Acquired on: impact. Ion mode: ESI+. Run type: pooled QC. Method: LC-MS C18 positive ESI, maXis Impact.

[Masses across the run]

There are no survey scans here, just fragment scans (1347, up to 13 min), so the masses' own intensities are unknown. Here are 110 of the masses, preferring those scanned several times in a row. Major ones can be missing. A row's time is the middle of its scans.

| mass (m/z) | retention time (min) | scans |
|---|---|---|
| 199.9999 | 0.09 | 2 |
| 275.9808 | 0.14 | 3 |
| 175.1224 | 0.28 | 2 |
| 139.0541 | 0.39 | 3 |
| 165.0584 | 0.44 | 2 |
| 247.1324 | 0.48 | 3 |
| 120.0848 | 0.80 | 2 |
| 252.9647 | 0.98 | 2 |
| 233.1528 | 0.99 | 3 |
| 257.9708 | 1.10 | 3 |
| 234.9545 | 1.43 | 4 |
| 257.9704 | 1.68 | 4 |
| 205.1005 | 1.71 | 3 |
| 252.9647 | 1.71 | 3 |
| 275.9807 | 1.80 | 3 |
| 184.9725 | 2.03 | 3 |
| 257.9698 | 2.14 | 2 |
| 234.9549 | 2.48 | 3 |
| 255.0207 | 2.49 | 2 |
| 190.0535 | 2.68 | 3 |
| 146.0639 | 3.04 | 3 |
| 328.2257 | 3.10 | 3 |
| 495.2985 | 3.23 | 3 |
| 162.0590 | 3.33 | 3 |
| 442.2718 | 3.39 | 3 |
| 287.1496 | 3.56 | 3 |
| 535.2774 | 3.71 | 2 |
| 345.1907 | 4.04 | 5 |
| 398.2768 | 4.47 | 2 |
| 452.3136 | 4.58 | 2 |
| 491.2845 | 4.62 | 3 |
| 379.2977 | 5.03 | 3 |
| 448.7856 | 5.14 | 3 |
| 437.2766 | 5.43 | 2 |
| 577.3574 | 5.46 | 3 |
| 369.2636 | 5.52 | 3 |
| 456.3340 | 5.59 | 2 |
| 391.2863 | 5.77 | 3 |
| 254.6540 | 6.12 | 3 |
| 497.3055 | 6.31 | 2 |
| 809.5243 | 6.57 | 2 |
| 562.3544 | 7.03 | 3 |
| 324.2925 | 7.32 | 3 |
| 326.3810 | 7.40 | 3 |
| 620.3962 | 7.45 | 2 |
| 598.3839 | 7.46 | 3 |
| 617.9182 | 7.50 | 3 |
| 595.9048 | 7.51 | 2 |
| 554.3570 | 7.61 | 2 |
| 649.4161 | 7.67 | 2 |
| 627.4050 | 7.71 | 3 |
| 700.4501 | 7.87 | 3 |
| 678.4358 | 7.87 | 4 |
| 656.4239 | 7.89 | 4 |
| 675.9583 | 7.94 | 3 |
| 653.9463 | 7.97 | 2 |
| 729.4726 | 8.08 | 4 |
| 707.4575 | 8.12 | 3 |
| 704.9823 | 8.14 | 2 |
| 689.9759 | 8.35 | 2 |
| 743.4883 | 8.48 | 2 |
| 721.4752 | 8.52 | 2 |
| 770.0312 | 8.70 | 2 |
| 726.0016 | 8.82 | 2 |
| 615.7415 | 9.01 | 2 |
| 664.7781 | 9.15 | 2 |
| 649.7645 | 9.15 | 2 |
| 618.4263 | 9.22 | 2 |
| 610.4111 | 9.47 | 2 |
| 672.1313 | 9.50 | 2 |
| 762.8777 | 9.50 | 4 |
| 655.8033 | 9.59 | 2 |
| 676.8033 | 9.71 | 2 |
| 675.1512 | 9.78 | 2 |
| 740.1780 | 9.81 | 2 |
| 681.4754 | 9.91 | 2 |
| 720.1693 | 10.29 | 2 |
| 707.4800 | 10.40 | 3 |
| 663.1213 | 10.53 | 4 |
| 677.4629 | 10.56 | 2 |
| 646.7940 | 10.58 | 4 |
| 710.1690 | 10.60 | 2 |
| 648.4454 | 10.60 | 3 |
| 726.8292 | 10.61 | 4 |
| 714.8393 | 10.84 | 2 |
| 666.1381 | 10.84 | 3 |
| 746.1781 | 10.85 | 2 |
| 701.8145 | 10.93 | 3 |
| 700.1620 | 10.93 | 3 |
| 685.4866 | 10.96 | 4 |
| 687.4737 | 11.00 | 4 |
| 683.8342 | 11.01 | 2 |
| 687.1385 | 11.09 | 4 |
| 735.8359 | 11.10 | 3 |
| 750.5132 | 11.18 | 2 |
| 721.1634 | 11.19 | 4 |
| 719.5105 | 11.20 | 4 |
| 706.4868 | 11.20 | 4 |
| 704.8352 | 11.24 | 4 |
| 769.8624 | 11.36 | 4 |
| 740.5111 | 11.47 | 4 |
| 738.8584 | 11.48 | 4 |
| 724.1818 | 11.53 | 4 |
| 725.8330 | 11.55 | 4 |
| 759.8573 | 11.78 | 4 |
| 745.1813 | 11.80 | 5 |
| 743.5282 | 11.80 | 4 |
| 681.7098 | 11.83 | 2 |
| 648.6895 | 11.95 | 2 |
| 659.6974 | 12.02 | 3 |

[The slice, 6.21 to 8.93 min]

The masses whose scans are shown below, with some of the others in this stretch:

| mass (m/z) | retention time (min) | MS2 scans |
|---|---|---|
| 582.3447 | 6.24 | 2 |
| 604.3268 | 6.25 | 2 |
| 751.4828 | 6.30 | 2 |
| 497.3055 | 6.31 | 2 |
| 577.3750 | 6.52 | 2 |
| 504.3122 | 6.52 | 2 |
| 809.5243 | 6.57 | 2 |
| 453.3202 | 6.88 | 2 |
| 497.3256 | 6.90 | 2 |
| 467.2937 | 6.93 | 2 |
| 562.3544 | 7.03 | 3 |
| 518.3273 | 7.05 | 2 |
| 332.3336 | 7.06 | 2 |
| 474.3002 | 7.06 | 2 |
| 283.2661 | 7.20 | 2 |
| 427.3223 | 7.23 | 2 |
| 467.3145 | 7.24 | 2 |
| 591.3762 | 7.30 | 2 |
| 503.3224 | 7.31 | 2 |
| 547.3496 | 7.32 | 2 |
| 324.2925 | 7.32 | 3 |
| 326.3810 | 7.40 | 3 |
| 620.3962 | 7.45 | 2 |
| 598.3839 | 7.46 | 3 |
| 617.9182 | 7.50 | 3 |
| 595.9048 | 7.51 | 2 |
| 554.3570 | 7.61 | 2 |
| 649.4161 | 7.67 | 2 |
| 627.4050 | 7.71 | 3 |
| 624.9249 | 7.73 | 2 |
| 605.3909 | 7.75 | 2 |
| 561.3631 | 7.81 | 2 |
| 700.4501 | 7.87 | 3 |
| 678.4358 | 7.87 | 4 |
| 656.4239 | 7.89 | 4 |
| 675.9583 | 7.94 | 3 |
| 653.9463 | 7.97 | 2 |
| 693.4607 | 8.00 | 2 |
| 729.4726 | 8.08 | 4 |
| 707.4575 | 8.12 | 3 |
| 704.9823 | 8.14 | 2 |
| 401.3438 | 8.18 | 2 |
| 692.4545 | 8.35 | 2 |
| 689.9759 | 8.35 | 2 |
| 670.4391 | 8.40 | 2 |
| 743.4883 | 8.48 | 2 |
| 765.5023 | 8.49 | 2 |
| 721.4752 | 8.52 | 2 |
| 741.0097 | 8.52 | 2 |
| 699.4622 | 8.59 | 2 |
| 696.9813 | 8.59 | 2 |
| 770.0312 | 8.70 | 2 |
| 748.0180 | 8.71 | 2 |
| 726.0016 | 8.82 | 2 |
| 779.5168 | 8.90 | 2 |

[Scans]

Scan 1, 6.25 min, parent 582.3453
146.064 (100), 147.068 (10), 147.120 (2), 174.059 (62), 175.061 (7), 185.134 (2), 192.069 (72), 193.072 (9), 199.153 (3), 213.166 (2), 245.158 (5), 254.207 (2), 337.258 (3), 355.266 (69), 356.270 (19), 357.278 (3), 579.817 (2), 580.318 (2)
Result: Composition C34H48NO7+; not identified further. This scan alone may not settle the call. Some main peaks are unassigned, so the spectrum may be mixed.

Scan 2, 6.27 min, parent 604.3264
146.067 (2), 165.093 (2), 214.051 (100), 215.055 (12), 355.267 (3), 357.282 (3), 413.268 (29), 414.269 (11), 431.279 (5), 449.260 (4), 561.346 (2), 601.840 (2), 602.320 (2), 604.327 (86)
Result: Best ion formula, uncertain: C34H47NNaO7+.
Peak assignments: 214.051 C12H8NO3+
Structure candidates for C34H47NO7 [M+Na]+, most likely first: CC(CCC(=O)O)C1CCC2C3C(O)CC4CC(OC(=O)CC5C(=O)Nc6ccccc65)CCC4(C)C3CC(O)C12C (in silico) 0.23 | other 0.77

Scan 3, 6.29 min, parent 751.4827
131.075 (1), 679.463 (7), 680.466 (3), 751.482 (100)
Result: Best ion formula, uncertain: C36H72NaO14+. This ion alone may not settle the call.

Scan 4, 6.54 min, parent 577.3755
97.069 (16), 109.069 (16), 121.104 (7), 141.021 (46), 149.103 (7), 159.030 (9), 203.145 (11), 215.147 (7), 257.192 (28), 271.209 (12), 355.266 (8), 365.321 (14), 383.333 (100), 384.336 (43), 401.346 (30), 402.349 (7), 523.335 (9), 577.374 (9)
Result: C33H53O8+; most likely C33H52O8 as [M+H]+. No structure assigned. Likely class: Steroids and steroid derivatives.
Peak assignments: 577.374 precursor | 401.346 C27H45O2+ | 383.333 C27H43O+ | 365.321 C27H41+ | 355.266 C24H35O2+ | 271.209 C19H27O+ | 257.192 C18H25O+ | 203.145 C14H19O+ | 159.030 C6H7O5+

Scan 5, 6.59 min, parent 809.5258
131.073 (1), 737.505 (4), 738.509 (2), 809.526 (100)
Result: C39H78NaO15+; most likely C39H78O15 as [M+Na]+. No structure assigned. This ion alone may not settle the call.

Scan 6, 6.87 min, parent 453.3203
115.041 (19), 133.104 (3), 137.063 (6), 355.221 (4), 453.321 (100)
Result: Composition C24H46NaO6+; not identified further. This scan alone may not settle the call.

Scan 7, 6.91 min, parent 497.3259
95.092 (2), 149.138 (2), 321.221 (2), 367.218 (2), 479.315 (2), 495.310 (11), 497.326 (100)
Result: Best ion formula, uncertain: C29H46NaO5+. This scan alone may not settle the call.

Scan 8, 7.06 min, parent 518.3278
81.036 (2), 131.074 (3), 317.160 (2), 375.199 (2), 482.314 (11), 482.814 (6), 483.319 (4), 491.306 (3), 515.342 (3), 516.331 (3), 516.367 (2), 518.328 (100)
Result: Best ion formula, uncertain: C26H49NO7P+. This scan alone may not settle the call.

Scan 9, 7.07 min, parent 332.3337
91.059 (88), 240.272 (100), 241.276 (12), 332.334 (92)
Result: Composition C23H42N+; not identified further. This scan alone may not settle the call. Some main peaks are unassigned, so the spectrum may be mixed.

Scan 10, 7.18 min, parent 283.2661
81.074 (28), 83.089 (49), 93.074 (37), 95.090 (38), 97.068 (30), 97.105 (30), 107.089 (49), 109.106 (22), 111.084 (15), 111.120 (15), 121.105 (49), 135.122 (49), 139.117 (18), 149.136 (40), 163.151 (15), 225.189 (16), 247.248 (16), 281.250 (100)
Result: Best ion formula, uncertain: C18H35O2+. Some main peaks are unassigned, so the spectrum may be mixed.

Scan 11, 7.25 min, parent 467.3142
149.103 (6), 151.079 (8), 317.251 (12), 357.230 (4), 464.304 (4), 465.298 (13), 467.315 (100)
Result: Best ion formula, uncertain: C28H44NaO4+. This scan alone may not settle the call.

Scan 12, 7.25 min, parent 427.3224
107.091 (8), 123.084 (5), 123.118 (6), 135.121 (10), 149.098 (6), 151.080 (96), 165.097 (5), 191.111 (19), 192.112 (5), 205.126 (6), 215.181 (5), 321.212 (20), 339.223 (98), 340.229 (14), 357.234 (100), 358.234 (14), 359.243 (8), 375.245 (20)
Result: Best ion formula, uncertain: C28H43O3+. Some main peaks are unassigned, so the spectrum may be mixed.

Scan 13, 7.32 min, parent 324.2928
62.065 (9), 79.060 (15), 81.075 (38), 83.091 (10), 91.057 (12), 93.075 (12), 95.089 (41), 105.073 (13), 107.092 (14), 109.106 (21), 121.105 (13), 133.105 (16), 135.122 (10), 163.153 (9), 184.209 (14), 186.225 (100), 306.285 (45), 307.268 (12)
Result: Composition C20H38NO2+; not identified further. Some main peaks are unassigned, so the spectrum may be mixed.

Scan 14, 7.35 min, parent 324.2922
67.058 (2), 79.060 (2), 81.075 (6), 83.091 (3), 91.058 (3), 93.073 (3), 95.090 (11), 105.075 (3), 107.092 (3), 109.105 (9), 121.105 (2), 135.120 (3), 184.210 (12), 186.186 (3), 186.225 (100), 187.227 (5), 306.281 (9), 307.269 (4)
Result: Composition C20H38NO2+; not identified further. Some main peaks are unassigned, so the spectrum may be mixed.

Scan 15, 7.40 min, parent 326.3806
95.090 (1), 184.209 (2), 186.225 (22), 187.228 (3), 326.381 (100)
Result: Best ion formula, uncertain: C22H48N+. This scan alone may not settle the call.

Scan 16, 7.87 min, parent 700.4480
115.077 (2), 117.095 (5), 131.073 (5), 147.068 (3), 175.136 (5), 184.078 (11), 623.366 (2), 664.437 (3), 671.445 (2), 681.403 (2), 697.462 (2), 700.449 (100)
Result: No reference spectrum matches. Formula: undetermined.

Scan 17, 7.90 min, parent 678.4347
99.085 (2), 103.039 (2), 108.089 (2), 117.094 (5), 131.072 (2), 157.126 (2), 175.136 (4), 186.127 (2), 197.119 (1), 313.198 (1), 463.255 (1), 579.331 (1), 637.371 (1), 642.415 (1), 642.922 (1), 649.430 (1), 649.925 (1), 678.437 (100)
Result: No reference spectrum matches. Formula: undetermined. Mass differences fit 2 H2O to 642.415.

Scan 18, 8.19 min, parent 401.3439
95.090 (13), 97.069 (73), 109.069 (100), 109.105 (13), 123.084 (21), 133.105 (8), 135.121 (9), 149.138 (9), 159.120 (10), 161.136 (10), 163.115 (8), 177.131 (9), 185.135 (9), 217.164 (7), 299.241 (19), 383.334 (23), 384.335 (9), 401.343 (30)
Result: C27H45O2+; most likely C27H44O2 as [M+H]+. No structure assigned. Some main peaks are unassigned, so the spectrum may be mixed.

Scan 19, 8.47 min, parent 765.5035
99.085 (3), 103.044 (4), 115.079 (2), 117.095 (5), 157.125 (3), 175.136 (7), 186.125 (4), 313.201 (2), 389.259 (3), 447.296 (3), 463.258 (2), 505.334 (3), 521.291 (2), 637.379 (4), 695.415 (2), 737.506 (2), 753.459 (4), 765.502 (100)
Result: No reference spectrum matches. Formula: undetermined. Mass differences fit CO to 737.506.

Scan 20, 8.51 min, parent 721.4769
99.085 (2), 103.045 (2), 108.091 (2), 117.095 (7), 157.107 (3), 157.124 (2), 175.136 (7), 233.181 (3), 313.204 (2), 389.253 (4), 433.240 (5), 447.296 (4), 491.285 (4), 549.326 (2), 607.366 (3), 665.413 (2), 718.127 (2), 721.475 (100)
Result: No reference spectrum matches. Formula: undetermined. Mass differences fit C4H8 to 665.413.

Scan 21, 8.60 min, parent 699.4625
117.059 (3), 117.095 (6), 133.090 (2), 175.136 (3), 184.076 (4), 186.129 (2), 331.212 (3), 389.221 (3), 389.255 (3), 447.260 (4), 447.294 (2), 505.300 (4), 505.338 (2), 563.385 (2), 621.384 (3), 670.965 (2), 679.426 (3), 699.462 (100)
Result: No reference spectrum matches. Formula: undetermined.

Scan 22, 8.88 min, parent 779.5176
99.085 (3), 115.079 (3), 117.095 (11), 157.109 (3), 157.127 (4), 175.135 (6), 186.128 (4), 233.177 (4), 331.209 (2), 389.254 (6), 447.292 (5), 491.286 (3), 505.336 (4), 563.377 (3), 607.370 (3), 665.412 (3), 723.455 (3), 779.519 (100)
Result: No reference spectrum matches. Formula: undetermined. Mass differences fit C4H8 to 723.455.

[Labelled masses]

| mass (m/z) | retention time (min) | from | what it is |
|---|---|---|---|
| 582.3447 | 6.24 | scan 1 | probably C34H48NO7+ (the spectrum may be mixed) |
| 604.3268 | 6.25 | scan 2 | tentatively C34H47NNaO7+ |
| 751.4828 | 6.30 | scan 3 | tentatively C36H72NaO14+ |
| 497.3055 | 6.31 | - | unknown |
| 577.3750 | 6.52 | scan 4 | probably C33H52O8 [M+H]+ |
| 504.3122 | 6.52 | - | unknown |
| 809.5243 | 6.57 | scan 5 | probably C39H78O15 [M+Na]+ |
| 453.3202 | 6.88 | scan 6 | probably C24H46NaO6+ |
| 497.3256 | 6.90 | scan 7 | tentatively C29H46NaO5+ |
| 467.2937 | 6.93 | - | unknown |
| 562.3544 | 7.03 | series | probably a PEG-type polymer or detergent, one of a series with steps of C2H4O |
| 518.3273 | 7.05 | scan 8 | tentatively C26H49NO7P+, in a PEG-type series, so probably a contaminant |
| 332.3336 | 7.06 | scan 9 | probably C23H42N+ (the spectrum may be mixed) |
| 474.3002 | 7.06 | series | probably a PEG-type polymer or detergent, one of a series with steps of C2H4O |
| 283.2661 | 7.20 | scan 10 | tentatively C18H35O2+ (the spectrum may be mixed) |
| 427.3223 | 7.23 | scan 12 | tentatively C28H43O3+ (the spectrum may be mixed) |
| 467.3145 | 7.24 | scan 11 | tentatively C28H44NaO4+ |
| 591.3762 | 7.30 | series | probably a PEG-type polymer or detergent, one of a series with steps of C2H4O |
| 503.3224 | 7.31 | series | probably a PEG-type polymer or detergent, one of a series with steps of C2H4O |
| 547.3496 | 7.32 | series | probably a PEG-type polymer or detergent, one of a series with steps of C2H4O |
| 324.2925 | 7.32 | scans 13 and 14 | probably C20H38NO2+ (the spectrum may be mixed) |
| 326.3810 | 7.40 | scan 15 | tentatively C22H48N+ |
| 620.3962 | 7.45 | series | probably a PEG-type polymer or detergent, one of a series with steps of C2H4O |
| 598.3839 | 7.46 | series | probably a PEG-type polymer or detergent, one of a series with steps of C2H4O |
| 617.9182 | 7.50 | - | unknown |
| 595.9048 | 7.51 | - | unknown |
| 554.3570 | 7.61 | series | probably a PEG-type polymer or detergent, one of a series with steps of C2H4O |
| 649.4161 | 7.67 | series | probably a PEG-type polymer or detergent, one of a series with steps of C2H4O |
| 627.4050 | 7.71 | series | probably a PEG-type polymer or detergent, one of a series with steps of C2H4O |
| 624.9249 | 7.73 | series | probably a PEG-type polymer or detergent, one of a series with steps of C2H4O |
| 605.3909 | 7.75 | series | probably a PEG-type polymer or detergent, one of a series with steps of C2H4O |
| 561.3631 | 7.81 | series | probably a PEG-type polymer or detergent, one of a series with steps of C2H4O |
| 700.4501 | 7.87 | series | probably a PEG-type polymer or detergent, one of a series with steps of C2H4O |
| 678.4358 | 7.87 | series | probably a PEG-type polymer or detergent, one of a series with steps of C2H4O |
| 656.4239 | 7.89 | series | probably a PEG-type polymer or detergent, one of a series with steps of C2H4O |
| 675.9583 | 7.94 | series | probably a PEG-type polymer or detergent, one of a series with steps of C2H4O |
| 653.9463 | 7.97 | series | probably a PEG-type polymer or detergent, one of a series with steps of C2H4O |
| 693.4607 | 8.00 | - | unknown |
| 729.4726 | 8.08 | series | probably a PEG-type polymer or detergent, one of a series with steps of C2H4O |
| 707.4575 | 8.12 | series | probably a PEG-type polymer or detergent, one of a series with steps of C2H4O |
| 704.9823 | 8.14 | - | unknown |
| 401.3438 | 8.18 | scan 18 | probably C27H44O2 [M+H]+ (the spectrum may be mixed) |
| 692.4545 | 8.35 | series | probably a PEG-type polymer or detergent, one of a series with steps of C2H4O |
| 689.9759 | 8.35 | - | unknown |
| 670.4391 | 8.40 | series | probably a PEG-type polymer or detergent, one of a series with steps of C2H4O |
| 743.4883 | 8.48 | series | probably a PEG-type polymer or detergent, one of a series with steps of C2H4O |
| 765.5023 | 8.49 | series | probably a PEG-type polymer or detergent, one of a series with steps of C2H4O |
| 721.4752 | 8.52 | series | probably a PEG-type polymer or detergent, one of a series with steps of C2H4O |
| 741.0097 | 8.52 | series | probably a PEG-type polymer or detergent, one of a series with steps of C2H4O |
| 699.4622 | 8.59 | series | probably a PEG-type polymer or detergent, one of a series with steps of C2H4O |
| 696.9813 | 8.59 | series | probably a PEG-type polymer or detergent, one of a series with steps of C2H4O |
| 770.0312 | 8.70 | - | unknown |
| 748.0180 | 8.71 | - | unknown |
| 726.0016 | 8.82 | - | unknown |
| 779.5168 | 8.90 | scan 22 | unknown |